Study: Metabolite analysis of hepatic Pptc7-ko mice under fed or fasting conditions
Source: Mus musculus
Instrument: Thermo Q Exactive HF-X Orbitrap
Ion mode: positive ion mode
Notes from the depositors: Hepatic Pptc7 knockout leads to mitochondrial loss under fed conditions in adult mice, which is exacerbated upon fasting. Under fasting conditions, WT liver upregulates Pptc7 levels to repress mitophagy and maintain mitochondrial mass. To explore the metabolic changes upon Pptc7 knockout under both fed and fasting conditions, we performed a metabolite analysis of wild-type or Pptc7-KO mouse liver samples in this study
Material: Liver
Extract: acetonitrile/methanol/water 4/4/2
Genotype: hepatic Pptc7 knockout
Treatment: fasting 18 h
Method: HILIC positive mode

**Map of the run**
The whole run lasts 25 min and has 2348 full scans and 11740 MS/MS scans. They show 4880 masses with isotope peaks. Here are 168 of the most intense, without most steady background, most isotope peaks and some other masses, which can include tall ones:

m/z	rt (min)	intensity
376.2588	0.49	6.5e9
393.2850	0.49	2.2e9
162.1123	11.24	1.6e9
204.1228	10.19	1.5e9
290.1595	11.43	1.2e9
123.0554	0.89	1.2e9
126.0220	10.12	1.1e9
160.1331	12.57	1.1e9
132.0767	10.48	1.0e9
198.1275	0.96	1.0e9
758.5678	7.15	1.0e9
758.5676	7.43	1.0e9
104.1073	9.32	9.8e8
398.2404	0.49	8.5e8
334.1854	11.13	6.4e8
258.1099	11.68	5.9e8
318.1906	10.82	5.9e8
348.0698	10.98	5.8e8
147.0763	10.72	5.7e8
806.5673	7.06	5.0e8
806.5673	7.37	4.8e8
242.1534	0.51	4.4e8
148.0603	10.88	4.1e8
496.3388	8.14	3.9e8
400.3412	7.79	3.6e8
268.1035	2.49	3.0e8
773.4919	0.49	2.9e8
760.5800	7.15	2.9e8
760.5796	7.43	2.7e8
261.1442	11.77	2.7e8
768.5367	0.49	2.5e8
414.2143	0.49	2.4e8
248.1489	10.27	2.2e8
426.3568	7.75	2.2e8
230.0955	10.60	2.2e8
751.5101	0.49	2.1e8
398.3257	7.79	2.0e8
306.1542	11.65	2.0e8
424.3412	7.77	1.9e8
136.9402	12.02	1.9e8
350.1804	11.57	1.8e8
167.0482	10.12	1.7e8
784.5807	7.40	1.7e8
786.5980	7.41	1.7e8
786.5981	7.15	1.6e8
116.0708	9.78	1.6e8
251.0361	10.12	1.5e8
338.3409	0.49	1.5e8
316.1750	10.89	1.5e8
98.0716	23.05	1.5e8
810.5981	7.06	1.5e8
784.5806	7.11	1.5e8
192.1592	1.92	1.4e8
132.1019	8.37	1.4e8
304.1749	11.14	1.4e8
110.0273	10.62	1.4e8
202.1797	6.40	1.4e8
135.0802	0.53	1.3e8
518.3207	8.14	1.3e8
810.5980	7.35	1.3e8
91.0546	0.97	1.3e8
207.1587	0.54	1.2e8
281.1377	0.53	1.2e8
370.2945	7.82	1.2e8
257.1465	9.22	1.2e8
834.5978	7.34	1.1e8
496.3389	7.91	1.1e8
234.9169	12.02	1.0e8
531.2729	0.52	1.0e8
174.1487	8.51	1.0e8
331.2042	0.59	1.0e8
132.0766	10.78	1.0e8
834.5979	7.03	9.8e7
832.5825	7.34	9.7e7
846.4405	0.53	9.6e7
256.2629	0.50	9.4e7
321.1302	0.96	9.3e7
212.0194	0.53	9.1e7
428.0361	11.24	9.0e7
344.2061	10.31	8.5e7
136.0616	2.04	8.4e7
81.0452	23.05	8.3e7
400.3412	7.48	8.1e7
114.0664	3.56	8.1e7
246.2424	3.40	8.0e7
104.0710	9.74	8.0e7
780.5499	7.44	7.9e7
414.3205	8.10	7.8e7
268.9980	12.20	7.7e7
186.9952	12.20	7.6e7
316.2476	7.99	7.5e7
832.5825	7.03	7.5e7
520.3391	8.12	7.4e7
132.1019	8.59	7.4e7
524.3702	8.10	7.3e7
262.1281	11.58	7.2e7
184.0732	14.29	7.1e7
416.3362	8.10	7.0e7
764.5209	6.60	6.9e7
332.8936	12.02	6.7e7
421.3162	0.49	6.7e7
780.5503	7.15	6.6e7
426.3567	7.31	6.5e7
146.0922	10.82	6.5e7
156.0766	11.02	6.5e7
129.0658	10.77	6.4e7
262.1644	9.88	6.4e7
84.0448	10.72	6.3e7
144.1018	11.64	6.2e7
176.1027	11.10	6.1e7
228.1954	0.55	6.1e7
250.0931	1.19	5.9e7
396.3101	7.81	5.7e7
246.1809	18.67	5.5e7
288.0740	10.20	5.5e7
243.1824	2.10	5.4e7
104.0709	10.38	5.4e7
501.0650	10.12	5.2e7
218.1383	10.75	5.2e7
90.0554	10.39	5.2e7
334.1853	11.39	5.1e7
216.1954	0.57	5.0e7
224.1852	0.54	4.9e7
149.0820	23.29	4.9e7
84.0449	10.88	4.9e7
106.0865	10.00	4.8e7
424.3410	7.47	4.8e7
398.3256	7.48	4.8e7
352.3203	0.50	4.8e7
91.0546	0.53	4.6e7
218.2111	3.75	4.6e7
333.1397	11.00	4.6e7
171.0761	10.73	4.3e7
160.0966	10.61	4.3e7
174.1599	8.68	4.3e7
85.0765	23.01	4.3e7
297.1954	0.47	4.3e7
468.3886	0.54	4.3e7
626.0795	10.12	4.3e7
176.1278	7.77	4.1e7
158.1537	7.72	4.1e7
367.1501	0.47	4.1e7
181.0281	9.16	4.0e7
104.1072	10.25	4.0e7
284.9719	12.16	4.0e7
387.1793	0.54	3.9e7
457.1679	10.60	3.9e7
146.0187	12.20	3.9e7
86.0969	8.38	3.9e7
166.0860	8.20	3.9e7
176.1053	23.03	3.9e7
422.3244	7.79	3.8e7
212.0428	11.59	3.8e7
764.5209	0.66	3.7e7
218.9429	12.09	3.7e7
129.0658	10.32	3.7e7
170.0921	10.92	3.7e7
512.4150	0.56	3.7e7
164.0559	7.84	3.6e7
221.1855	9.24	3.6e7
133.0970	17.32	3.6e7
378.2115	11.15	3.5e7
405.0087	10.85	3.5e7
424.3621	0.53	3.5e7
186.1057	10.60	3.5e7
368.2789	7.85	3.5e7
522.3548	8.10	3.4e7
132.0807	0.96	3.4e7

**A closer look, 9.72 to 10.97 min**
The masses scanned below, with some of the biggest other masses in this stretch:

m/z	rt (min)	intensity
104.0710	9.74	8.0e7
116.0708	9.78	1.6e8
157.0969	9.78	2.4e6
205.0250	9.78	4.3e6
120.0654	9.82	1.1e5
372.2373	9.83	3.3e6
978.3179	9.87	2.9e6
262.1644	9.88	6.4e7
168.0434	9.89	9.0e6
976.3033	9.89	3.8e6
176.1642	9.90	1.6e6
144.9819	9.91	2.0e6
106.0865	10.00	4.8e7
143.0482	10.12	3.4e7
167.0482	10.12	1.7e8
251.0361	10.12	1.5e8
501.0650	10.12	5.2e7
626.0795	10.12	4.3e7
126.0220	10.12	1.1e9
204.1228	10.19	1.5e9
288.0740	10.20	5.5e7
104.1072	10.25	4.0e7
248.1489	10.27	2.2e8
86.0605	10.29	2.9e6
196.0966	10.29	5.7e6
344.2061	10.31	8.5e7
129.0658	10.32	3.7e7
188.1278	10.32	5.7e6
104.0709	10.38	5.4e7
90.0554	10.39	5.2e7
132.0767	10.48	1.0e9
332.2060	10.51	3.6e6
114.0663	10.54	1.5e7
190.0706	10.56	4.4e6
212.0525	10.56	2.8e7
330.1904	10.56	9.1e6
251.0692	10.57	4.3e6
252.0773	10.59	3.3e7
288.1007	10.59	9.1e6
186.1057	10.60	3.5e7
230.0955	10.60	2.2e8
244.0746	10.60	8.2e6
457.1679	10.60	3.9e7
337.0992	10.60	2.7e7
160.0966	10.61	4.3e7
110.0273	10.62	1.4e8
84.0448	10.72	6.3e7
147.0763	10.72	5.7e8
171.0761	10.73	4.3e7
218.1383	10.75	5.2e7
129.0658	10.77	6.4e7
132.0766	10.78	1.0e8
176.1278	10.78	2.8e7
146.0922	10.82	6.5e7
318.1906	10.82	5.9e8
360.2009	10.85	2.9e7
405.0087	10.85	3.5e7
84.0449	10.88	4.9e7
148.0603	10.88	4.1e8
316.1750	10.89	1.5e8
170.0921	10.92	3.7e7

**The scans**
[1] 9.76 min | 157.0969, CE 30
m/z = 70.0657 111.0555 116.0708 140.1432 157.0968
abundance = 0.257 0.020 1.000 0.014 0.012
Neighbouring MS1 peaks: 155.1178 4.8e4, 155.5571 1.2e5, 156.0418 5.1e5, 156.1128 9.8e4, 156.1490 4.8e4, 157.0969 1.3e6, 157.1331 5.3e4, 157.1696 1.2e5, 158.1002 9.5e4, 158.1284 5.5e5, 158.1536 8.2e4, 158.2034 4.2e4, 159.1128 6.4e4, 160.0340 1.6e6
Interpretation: Ion formula C7H13N2O2+; adduct and structure open. Class: Carboxylic acids and derivatives. May be an in-source fragment.
Fragment ions: 70.0657: C4H8N+ (loss of C3H5NO2) | 116.0708: C5H10NO2+ (loss of C2H3N) | 157.0968: C7H13N2O2+ (precursor)

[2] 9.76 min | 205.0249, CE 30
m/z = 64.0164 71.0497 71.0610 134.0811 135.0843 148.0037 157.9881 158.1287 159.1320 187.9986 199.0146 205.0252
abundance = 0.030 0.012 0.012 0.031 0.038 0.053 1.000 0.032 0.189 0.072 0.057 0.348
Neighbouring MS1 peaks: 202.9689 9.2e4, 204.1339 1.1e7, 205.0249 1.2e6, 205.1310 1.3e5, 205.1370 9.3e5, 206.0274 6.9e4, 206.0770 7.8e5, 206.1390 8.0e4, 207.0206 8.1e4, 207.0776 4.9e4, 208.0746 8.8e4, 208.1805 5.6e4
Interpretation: [M+Na]+ of C4H10N2O4S; best candidate, uncertain: 2-[(2-aminoacetyl)amino]ethanesulfonic acid, NCC(=O)NCCS(=O)(=O)O.
Fragment ions: 148.0037: C2H7NNaO3S+ (loss of C2H3NO) | 157.9881: C3H5NNaO3S+ (loss of CH5NO) | 187.9986: C4H7NNaO4S+ (loss of NH3) | 205.0252: C4H10N2NaO4S+ (precursor)
Ranked candidates for C4H10N2O4S [M+Na]+: 0.70 2-[(2-aminoacetyl)amino]ethanesulfonic acid, NCC(=O)NCCS(=O)(=O)O | 0.30 something else

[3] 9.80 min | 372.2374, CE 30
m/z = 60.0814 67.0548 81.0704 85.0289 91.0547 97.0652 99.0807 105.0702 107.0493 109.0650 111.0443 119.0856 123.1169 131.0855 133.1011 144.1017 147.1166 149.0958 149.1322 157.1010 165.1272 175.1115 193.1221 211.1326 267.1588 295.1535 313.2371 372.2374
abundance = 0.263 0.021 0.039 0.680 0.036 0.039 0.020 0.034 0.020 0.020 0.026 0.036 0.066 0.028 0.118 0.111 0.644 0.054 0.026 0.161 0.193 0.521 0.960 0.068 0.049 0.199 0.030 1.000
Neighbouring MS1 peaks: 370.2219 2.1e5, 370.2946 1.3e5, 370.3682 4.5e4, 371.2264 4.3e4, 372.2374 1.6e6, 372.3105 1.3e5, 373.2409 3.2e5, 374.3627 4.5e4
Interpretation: Lipid: CAR 12:2;O2 (C19H33NO6, [M+H]+).
Fragment ions: 60.0814: C3H10N+ | 81.0704: C6H9+ | 85.0289: C4H5O2+ | 97.0652: C6H9O+ | 123.1169: C9H15+ | 133.1011: C10H13+ | 144.1017: C7H14NO2+ | 147.1166: C11H15+ | 149.0958: C10H13O+ | 157.1010: C12H13+ | 165.1272: C11H17O+ | 175.1115: C12H15O+ | 193.1221: C12H17O2+ | 211.1326: C12H19O3+ | 267.1588: C15H23O4+ | 295.1535: C16H23O5+ | 372.2374: C19H34NO6+ (precursor)

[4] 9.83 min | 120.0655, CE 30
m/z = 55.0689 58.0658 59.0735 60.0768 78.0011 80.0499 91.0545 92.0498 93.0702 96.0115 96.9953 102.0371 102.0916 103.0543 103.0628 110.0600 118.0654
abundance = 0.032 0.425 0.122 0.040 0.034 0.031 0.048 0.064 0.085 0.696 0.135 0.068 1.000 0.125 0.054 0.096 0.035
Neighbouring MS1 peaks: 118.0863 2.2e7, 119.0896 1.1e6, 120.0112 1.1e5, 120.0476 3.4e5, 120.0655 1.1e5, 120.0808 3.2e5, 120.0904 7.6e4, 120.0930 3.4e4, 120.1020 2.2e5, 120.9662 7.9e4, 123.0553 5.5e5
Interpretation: Tentative composition C4H10NO3+. This spectrum alone may not be enough to confirm it. The spectrum may be mixed.

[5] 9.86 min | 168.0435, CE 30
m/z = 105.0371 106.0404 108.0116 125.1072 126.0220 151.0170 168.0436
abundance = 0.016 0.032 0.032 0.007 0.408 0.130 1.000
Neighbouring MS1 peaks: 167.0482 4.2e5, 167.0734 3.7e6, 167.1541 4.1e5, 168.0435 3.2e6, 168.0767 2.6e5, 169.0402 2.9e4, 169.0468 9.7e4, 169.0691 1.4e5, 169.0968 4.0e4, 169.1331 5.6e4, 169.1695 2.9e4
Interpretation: Likely 2-carbamimidamidoethanesulfonic acid, N=C(N)NCCS(=O)(=O)O (C3H9N3O3S, [M+H]+). Class: Organic sulfonic acids and derivatives.
Fragment ions: 108.0116: C2H6NO2S+ (loss of CH4N2O) | 126.0220: C2H8NO3S+ (loss of CH2N2) | 151.0170: C3H7N2O3S+ (loss of NH3) | 168.0436: C3H10N3O3S+ (precursor)
Ranked candidates for C3H9N3O3S [M+H]+: 0.78 2-carbamimidamidoethanesulfonic acid, N=C(N)NCCS(=O)(=O)O | 0.22 something else

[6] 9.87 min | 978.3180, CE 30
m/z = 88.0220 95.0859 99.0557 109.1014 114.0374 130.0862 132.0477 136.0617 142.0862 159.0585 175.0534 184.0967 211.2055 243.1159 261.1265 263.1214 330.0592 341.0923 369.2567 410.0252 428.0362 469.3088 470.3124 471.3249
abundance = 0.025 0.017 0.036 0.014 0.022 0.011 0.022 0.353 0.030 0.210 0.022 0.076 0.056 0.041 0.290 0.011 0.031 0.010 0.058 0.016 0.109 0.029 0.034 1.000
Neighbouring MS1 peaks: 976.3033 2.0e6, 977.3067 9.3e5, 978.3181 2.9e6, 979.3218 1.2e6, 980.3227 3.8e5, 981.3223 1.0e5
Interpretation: Tentatively CCCCC(C)CCCCCCCC(=O)SCCNC(=O)CCNC(=O)C(O)C(C)(C)COP(=O)(O)OP(=O)(O)OCC1OC(n2cnc3c(N)ncnc32)C(O)C1OP(=O)(O)O or a related isomer (C35H62N7O17P3S, [M+H]+). Class: Fatty Acyls.
Fragment ions: 136.0617: C5H6N5+ | 159.0585: C6H11N2OS+ | 211.2055: C14H27O+

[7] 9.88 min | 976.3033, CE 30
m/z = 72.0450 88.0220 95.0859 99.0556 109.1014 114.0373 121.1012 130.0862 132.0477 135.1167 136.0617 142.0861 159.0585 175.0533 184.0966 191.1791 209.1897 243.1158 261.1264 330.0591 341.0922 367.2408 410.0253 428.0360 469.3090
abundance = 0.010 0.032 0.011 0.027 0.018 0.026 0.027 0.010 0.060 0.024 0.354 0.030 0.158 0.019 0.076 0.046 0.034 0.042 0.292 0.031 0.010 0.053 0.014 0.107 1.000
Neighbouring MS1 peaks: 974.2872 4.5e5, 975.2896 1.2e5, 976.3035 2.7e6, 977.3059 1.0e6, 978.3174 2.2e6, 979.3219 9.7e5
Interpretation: Ion C35H61N7O17P3S+, likely [M+H]+ of C35H60N7O17P3S; structure open. Class: Fatty Acyls.
Fragment ions: 132.0477: C5H10NOS+ | 136.0617: C5H6N5+ | 159.0585: C6H11N2OS+ | 191.1791: C14H23+

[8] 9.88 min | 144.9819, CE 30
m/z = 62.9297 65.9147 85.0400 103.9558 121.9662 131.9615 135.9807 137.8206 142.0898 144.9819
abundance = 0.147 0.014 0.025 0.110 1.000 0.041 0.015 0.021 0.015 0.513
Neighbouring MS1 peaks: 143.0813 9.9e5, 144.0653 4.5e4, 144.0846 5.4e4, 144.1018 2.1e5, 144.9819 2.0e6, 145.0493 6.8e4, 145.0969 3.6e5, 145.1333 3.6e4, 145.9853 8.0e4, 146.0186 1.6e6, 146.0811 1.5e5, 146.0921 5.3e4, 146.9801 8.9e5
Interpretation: Likely inorganic or metal-containing ion.

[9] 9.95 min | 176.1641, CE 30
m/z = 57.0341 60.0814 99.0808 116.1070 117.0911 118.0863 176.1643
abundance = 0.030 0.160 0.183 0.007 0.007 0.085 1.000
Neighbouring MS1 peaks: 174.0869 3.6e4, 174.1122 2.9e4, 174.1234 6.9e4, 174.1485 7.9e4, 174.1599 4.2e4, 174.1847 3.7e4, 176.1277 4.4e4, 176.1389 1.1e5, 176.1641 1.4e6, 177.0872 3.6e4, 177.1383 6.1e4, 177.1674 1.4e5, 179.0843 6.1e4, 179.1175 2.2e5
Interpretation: Ion formula C9H22NO2+; adduct and structure open.
Fragment ions: 57.0341: C3H5O+ | 60.0814: C3H10N+ | 99.0808: C6H11O+ | 116.1070: C6H14NO+ (loss of C3H8O) | 117.0911: C6H13O2+ (loss of C3H9N) | 118.0863: C5H12NO2+ (loss of C4H10) | 176.1643: C9H22NO2+ (precursor)
Ranked candidates for C9H22NO2 [M]+: 0.07 5,6-dihydroxyhexyl(trimethyl)azanium, C[N+](C)(C)CCCCC(O)CO | 0.06 CCC(O)CC(O)C[N+](C)(C)C (in silico) | 0.03 CCCC(O)C(O)C[N+](C)(C)C (in silico) | 0.84 something else

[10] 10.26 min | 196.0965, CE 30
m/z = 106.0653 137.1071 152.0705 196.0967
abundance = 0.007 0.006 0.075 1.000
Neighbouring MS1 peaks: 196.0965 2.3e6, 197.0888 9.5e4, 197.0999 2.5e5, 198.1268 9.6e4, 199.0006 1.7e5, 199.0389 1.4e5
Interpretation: Ion formula C10H14NO3+; adduct and structure open.
Fragment ions: 106.0653: C7H8N+ (loss of C3H6O3) | 152.0705: C8H10NO2+ (loss of C2H4O) | 196.0967: C10H14NO3+ (precursor)

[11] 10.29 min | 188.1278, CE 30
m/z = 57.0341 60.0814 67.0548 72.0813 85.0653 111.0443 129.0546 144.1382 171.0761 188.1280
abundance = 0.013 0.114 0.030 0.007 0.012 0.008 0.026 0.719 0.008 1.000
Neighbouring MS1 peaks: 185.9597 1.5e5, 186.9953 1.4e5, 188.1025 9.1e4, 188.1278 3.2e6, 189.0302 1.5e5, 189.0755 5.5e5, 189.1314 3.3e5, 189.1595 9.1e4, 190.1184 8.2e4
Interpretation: Ion formula C9H18NO3+; adduct and structure open.
Fragment ions: 60.0814: C3H10N+ | 67.0548: C5H7+ | 144.1382: C8H18NO+ (loss of CO2) | 188.1280: C9H18NO3+ (precursor)

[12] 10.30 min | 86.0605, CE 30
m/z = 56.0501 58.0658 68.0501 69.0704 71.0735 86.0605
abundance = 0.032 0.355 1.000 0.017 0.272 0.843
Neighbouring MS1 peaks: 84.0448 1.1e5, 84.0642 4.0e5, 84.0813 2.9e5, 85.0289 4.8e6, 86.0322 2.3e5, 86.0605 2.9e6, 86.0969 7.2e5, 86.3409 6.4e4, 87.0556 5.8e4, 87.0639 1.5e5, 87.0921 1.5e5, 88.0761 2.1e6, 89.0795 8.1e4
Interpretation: Ion formula C4H8NO+; adduct and structure open.
Fragment ions: 58.0658: C3H8N+ (loss of CO) | 68.0501: C4H6N+ (loss of H2O) | 86.0605: C4H8NO+ (precursor)
Ranked candidates for C4H7NO [M+H]+: 0.14 2-Pyrrolidinone, OC1=NCCC1 | 0.12 2-iminobutanal, CCC(=N)C=O | 0.04 1-(aziridin-2-yl)ethanone, CC(=O)C1CN1 | 0.70 something else

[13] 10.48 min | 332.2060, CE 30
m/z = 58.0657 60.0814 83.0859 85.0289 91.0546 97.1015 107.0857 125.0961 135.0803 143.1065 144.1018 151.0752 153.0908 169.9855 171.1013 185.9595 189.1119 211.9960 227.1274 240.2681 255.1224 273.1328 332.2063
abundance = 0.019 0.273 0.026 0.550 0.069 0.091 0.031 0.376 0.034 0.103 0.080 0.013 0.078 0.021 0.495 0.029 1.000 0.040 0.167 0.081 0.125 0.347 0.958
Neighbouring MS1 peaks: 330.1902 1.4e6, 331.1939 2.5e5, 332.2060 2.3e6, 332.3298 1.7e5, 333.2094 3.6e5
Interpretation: CAR 9:1;O2, C16H29NO6, [M+H]+; acylcarnitine by its class-specific fragments. The places of the oxygens and of any double bond are not determined.
Fragment ions: 60.0814: C3H10N+ | 85.0289: C4H5O2+ | 91.0546: C7H7+ | 97.1015: C7H13+ | 125.0961: C8H13O+ | 143.1065: C8H15O2+ | 144.1018: C7H14NO2+ | 153.0908: C9H13O2+ | 171.1013: C9H15O3+ | 189.1119: C9H17O4+ | 227.1274: C12H19O4+ | 255.1224: C13H19O5+ | 273.1328: C13H21O6+ (loss of C3H9N) | 332.2063: C16H30NO6+ (precursor)

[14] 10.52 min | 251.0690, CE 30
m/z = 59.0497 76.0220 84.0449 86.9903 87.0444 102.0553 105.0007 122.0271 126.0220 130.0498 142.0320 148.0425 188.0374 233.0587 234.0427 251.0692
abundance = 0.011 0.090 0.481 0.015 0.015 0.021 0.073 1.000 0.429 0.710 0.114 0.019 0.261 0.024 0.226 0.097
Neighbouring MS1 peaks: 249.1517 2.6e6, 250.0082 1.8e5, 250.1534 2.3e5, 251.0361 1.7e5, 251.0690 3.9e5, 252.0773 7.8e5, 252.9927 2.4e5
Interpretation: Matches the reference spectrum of gamma-Glutamylcysteine. Formula C8H14N2O5S, ion [M+H]+, structure NC(CCC(O)=NC(CS)C(=O)O)C(=O)O.
Fragment ions: 76.0220: C2H6NS+ | 84.0449: C4H6NO+ | 86.9903: C3H3OS+ | 102.0553: C4H8NO2+ | 105.0007: C3H5O2S+ | 122.0271: C3H8NO2S+ | 130.0498: C5H8NO3+ | 142.0320: C6H8NOS+ | 188.0374: C7H10NO3S+ (loss of CH5NO2) | 234.0427: C8H12NO5S+ (loss of NH3) | 251.0692: C8H15N2O5S+ (precursor)

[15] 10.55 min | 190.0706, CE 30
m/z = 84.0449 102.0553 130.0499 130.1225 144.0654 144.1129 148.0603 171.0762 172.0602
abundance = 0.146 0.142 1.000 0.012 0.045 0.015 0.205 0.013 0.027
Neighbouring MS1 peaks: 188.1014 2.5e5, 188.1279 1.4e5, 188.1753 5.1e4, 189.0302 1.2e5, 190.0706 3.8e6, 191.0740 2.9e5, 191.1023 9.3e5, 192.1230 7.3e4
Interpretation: [M+H]+ of N-acetyl-dl-glutamic acid (C7H11NO5); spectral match. CC(O)=NC(CCC(=O)O)C(=O)O. (Carboxylic acids and derivatives).
Fragment ions: 84.0449: C4H6NO+ | 102.0553: C4H8NO2+ (loss of C3H4O3) | 130.0499: C5H8NO3+ (loss of C2H4O2) | 144.0654: C6H10NO3+ (loss of CH2O2) | 148.0603: C5H10NO4+ (loss of C2H2O) | 172.0602: C7H10NO4+ (loss of H2O)

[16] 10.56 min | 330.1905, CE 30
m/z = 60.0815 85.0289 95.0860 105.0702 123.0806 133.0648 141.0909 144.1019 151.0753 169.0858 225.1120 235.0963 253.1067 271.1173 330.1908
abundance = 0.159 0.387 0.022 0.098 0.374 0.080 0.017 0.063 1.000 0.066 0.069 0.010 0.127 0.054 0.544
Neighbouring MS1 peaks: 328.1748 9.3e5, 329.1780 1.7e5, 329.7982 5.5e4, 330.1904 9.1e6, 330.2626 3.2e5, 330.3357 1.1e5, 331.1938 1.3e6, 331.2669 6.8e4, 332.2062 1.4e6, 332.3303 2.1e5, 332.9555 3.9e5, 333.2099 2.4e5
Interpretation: Ion formula C16H28NO6+; adduct and structure open. Class: Fatty Acyls.
Fragment ions: 60.0815: C3H10N+ | 85.0289: C4H5O2+ | 105.0702: C8H9+ | 123.0806: C8H11O+ | 133.0648: C9H9O+ | 144.1019: C7H14NO2+ | 151.0753: C9H11O2+ | 169.0858: C9H13O3+ | 225.1120: C12H17O4+ | 253.1067: C13H17O5+ | 271.1173: C13H19O6+ (loss of C3H9N) | 330.1908: C16H28NO6+ (precursor)

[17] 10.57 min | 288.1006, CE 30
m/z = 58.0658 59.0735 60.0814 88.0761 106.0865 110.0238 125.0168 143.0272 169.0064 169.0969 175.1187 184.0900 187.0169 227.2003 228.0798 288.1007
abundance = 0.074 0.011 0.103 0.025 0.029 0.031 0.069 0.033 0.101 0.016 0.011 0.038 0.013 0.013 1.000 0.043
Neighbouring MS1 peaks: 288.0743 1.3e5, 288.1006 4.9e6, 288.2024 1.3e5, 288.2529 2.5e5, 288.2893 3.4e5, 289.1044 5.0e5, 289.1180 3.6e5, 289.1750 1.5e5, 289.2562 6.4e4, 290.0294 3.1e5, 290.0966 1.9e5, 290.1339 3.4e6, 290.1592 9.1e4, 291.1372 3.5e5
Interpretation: Tentative composition C11H18N3O4S+.
Fragment ions: 58.0658: C3H8N+ | 60.0814: C3H10N+ | 125.0168: C5H5N2S+ | 169.0064: C6H5N2O2S+ | 228.0798: C9H14N3O2S+ (loss of C2H4O2) | 288.1007: C11H18N3O4S+ (precursor)

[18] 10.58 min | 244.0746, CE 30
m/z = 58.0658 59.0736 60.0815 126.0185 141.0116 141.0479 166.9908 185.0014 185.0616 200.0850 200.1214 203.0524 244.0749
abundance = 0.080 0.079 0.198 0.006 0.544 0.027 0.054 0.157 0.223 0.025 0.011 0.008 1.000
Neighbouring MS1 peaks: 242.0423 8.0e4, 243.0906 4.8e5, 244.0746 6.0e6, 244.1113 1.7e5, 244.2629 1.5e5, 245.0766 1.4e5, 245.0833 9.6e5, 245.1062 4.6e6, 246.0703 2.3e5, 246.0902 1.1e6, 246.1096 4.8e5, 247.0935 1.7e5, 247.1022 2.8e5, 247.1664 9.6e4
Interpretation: Ion formula C9H14N3O3S+; adduct and structure open. Class: Carboxylic acids and derivatives.
Fragment ions: 58.0658: C3H8N+ | 60.0815: C3H10N+ | 141.0116: C5H5N2OS+ | 141.0479: C6H9N2S+ | 185.0014: C6H5N2O3S+ (loss of C3H9N) | 185.0616: C7H11N3OS+• | 200.0850: C8H14N3OS+ (loss of CO2) | 244.0749: C9H14N3O3S+ (precursor)

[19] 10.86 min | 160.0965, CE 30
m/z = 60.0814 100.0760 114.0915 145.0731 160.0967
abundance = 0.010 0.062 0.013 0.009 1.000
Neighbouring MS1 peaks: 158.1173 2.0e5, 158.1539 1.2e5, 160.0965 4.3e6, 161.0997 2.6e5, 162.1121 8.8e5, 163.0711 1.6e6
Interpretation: Tentative composition C7H14NO3+.
Fragment ions: 60.0814: C3H10N+ | 100.0760: C5H10NO+ (loss of C2H4O2) | 114.0915: C6H12NO+ (loss of CH2O2) | 160.0967: C7H14NO3+ (precursor)

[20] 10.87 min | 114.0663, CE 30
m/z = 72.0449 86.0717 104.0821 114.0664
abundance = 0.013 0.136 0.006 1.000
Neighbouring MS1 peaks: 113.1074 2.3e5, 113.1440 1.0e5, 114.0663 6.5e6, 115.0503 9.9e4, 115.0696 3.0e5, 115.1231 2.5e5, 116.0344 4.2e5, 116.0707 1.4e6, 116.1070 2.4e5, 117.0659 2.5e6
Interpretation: [M+H]+ of C4H7N3O; probably Creatinine, CN1CC(=O)NC1=N or a near isomer.
Fragment ions: 72.0449: C3H6NO+ (loss of CH2N2) | 86.0717: C3H8N3+ (loss of CO) | 114.0664: C4H8N3O+ (precursor)
Ranked candidates: 0.36 Creatinine, CN1CC(=O)NC1=N as [M+H]+ | 0.05 Creatine, CN(CC(=O)O)C(=N)N as [M+H-H2O]+ | 0.59 something else

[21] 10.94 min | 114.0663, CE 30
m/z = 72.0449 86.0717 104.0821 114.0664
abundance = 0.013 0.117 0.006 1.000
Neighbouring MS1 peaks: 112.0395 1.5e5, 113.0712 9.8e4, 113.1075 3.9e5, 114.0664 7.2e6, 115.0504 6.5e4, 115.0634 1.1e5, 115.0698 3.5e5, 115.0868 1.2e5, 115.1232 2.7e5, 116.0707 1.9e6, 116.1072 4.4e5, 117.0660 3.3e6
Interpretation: [M+H]+ of C4H7N3O; probably Creatinine, CN1CC(=O)NC1=N or a near isomer.
Fragment ions: 72.0449: C3H6NO+ (loss of CH2N2) | 86.0717: C3H8N3+ (loss of CO) | 114.0664: C4H8N3O+ (precursor)
Ranked candidates: 0.36 Creatinine, CN1CC(=O)NC1=N as [M+H]+ | 0.05 Creatine, CN(CC(=O)O)C(=N)N as [M+H-H2O]+ | 0.59 something else

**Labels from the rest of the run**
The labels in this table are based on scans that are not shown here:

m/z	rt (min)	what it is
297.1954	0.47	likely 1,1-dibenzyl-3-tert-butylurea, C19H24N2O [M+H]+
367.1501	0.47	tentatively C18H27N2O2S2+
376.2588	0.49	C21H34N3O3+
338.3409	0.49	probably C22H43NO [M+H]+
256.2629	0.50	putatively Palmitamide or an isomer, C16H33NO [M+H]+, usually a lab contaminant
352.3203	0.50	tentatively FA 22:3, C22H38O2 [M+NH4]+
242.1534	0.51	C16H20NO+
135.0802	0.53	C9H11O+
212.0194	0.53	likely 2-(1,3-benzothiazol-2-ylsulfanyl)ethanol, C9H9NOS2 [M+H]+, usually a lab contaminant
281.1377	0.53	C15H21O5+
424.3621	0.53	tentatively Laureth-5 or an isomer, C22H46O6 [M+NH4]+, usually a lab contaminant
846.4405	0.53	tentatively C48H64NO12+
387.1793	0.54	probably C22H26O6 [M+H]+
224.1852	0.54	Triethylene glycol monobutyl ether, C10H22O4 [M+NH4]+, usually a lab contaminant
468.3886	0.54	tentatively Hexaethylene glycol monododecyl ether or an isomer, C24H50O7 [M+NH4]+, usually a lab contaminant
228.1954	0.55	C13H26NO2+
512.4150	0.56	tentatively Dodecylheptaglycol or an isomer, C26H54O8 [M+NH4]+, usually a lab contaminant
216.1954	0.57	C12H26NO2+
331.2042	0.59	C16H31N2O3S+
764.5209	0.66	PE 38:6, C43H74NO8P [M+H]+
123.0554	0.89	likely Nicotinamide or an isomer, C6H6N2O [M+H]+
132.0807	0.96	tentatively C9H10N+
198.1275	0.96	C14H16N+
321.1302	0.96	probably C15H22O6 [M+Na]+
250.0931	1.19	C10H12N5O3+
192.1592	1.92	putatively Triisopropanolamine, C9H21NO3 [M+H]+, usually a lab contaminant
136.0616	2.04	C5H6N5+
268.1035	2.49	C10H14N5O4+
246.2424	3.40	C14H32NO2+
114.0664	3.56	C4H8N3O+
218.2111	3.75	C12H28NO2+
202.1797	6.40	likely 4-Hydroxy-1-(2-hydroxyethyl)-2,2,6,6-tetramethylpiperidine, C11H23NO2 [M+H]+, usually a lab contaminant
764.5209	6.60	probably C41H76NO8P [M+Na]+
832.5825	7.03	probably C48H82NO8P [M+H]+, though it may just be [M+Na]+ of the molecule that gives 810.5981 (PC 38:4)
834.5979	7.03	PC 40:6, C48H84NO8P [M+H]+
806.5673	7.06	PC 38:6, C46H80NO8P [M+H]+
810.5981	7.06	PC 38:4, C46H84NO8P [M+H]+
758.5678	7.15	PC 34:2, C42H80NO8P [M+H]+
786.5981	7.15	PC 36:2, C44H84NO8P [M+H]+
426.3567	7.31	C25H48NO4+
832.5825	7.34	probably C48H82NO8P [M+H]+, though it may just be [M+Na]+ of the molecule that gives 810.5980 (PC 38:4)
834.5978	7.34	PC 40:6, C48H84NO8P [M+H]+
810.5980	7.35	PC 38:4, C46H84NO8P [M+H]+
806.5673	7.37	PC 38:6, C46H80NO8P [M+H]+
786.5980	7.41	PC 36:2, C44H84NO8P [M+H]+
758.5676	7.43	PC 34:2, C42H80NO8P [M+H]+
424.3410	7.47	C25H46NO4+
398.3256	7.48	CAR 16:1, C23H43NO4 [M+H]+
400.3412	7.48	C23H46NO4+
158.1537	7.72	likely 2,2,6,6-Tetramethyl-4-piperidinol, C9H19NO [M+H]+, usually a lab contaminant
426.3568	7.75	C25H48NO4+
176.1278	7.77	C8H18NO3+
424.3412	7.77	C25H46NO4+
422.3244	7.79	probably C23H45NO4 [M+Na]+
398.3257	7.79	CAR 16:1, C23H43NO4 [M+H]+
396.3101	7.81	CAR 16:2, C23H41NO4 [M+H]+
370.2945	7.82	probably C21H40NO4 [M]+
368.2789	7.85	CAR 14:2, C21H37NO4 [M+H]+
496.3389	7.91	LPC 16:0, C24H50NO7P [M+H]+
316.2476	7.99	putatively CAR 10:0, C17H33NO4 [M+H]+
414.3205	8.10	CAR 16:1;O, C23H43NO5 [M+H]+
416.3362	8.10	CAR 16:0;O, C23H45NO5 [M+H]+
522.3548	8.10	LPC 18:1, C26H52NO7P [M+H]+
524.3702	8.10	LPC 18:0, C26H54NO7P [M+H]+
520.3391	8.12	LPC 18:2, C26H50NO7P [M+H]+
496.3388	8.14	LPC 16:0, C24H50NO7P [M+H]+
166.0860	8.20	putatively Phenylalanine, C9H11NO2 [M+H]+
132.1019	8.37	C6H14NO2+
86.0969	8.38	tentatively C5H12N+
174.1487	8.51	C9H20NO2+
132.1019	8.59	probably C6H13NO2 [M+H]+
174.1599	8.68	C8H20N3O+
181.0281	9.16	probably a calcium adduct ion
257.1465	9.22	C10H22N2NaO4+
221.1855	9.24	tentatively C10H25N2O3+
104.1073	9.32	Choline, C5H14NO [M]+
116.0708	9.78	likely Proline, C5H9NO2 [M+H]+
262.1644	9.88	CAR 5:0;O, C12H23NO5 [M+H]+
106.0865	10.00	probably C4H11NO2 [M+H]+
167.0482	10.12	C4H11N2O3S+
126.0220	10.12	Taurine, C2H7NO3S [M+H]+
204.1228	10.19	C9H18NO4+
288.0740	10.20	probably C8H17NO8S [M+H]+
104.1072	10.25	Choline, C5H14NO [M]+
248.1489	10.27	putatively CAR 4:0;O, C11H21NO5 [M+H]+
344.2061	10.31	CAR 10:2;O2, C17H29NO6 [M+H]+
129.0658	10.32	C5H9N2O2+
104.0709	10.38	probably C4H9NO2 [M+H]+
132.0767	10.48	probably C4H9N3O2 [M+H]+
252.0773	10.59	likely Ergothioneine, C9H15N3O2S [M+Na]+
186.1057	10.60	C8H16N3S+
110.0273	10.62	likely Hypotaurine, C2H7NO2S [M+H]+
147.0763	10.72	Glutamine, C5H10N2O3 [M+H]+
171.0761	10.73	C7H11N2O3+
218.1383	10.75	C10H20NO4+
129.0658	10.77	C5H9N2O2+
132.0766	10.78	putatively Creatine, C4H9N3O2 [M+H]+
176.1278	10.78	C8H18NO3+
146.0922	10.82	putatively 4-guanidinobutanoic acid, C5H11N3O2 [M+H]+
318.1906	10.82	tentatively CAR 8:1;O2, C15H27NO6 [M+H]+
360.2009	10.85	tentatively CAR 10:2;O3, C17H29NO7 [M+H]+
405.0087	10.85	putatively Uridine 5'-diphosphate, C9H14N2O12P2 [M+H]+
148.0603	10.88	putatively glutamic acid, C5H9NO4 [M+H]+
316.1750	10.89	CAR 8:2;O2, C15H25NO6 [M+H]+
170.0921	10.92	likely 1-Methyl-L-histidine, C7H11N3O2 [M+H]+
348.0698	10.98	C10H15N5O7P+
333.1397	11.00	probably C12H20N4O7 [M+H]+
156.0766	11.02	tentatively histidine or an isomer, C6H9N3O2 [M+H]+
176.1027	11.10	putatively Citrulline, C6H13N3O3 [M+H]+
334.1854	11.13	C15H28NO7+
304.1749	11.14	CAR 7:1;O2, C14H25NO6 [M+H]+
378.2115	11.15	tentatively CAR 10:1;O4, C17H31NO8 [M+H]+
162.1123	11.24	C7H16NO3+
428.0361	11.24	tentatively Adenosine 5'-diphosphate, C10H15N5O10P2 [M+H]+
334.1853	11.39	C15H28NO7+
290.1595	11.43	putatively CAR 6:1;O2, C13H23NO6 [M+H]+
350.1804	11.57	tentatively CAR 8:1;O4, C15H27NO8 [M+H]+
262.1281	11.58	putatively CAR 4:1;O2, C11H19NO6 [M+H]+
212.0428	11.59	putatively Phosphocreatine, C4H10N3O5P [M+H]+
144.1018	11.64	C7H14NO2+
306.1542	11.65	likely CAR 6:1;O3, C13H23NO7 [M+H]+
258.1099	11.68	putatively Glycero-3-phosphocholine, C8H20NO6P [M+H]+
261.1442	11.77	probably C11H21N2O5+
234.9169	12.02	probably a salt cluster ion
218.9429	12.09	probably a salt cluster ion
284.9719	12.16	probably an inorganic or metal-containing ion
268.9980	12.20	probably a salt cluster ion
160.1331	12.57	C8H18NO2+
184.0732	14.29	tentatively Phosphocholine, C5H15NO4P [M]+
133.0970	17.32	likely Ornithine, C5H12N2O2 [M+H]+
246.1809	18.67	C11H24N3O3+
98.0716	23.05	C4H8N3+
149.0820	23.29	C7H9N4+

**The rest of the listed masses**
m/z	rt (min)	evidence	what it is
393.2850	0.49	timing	probably [M+NH4]+ of the molecule that gives 376.2588 (C21H33N3O3)
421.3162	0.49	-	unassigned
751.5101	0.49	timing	probably [2M+H]+ of the molecule that gives 376.2588 (C21H33N3O3)
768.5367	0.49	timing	probably [2M+NH4]+ of the molecule that gives 376.2588 (C21H33N3O3)
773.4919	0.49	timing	probably [2M+Na]+ of the molecule that gives 376.2588 (C21H33N3O3)
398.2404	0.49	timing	probably [M+Na]+ of the molecule that gives 376.2588 (C21H33N3O3)
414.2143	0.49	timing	probably [M+K]+ of the molecule that gives 376.2588 (C21H33N3O3)
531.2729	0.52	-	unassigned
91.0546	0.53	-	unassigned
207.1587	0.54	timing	probably [M+H]+ of the molecule that gives 224.1852 (Triethylene glycol monobutyl ether), usually a lab contaminant
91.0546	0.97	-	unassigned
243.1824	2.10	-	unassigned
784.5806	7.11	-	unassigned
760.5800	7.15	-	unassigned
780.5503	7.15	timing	probably [M+Na]+ of the molecule that gives 758.5678 (PC 34:2)
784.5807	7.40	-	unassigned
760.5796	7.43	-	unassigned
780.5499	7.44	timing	probably [M+Na]+ of the molecule that gives 758.5676 (PC 34:2)
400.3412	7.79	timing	probably [M+H]+ of the molecule that gives 422.3244 (C23H45NO4)
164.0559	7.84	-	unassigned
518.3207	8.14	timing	probably [M+Na]+ of the molecule that gives 496.3388 (LPC 16:0)
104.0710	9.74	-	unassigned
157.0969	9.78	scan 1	C7H13N2O2+
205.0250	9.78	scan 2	tentatively 2-[(2-aminoacetyl)amino]ethanesulfonic acid, C4H10N2O4S [M+Na]+
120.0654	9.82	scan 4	tentatively C4H10NO3+ (the spectrum may be mixed)
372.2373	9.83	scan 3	CAR 12:2;O2, C19H33NO6 [M+H]+
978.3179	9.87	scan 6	tentatively CCCCC(C)CCCCCCCC(=O)SCCNC(=O)CCNC(=O)C(O)C(C)(C)COP(=O)(O)OP(=O)(O)OCC1OC(n2cnc3c(N)ncnc32)C(O)C1OP(=O)(O)O or an isomer, C35H62N7O17P3S [M+H]+
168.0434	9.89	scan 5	likely 2-carbamimidamidoethanesulfonic acid, C3H9N3O3S [M+H]+
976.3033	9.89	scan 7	probably C35H60N7O17P3S [M+H]+
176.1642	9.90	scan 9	C9H22NO2+
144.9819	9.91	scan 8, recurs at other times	probably an inorganic or metal-containing ion (perhaps background, or a peak's tail)
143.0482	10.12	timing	probably [M+NH4]+ of the molecule that gives 126.0220 (Taurine)
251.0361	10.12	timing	probably [2M+H]+ of the molecule that gives 126.0220 (Taurine)
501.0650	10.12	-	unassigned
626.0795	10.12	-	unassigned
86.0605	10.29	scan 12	C4H8NO+
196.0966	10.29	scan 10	C10H14NO3+
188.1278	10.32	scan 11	C9H18NO3+
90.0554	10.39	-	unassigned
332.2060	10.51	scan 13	CAR 9:1;O2, C16H29NO6 [M+H]+
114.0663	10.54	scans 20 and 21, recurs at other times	likely Creatinine or an isomer, C4H7N3O [M+H]+ (perhaps background, or a peak's tail)
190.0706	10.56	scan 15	putatively N-acetyl-dl-glutamic acid, C7H11NO5 [M+H]+
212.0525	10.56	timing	probably [M+Na]+ of the molecule that gives 190.0706 (putatively N-acetyl-dl-glutamic acid)
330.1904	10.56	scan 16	C16H28NO6+
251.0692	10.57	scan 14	putatively gamma-Glutamylcysteine, C8H14N2O5S [M+H]+
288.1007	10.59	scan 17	tentatively C11H18N3O4S+
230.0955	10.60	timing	probably [M+H]+ of the molecule that gives 252.0773 (likely Ergothioneine)
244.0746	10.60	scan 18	C9H14N3O3S+
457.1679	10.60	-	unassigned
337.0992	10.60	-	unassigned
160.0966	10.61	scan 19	tentatively C7H14NO3+
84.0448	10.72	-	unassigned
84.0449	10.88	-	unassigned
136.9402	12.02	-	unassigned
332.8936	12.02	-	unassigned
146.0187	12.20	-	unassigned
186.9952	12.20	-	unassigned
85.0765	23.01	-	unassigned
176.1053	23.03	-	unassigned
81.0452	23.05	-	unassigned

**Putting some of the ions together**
- At 0.49 min, 7 masses probably come from one molecule, C21H33N3O3: 376.2588 [M+H]+, 398.2404 [M+Na]+, 393.2850 [M+NH4]+, 414.2143 [M+K]+, 751.5101 [2M+H]+, 773.4919 [2M+Na]+ and 768.5367 [2M+NH4]+.
- At 0.54 min, 2 masses probably come from one molecule, Triethylene glycol monobutyl ether (C10H22O4), usually a lab contaminant: 224.1852 [M+NH4]+ and 207.1587 [M+H]+.
- At 7.15 min, 2 masses probably come from one molecule, PC 34:2 (C42H80NO8P): 758.5678 [M+H]+ and 780.5503 [M+Na]+.
- At 7.43 min, 2 masses probably come from one molecule, PC 34:2 (C42H80NO8P): 758.5676 [M+H]+ and 780.5499 [M+Na]+.
- At 7.79 min, 2 masses probably come from one molecule, C23H45NO4: 422.3244 [M+Na]+ and 400.3412 [M+H]+.
- At 8.14 min, 2 masses probably come from one molecule, LPC 16:0 (C24H50NO7P): 496.3388 [M+H]+ and 518.3207 [M+Na]+.
- At 10.12 min, 3 masses probably come from one molecule, Taurine (C2H7NO3S): 126.0220 [M+H]+, 143.0482 [M+NH4]+ and 251.0361 [2M+H]+.
- At 10.56 min, 2 masses probably come from one molecule, putatively N-acetyl-dl-glutamic acid (C7H11NO5): 190.0706 [M+H]+ and 212.0525 [M+Na]+.
- At 10.59 min, 2 masses probably come from one molecule, likely Ergothioneine (C9H15N3O2S): 252.0773 [M+Na]+ and 230.0955 [M+H]+.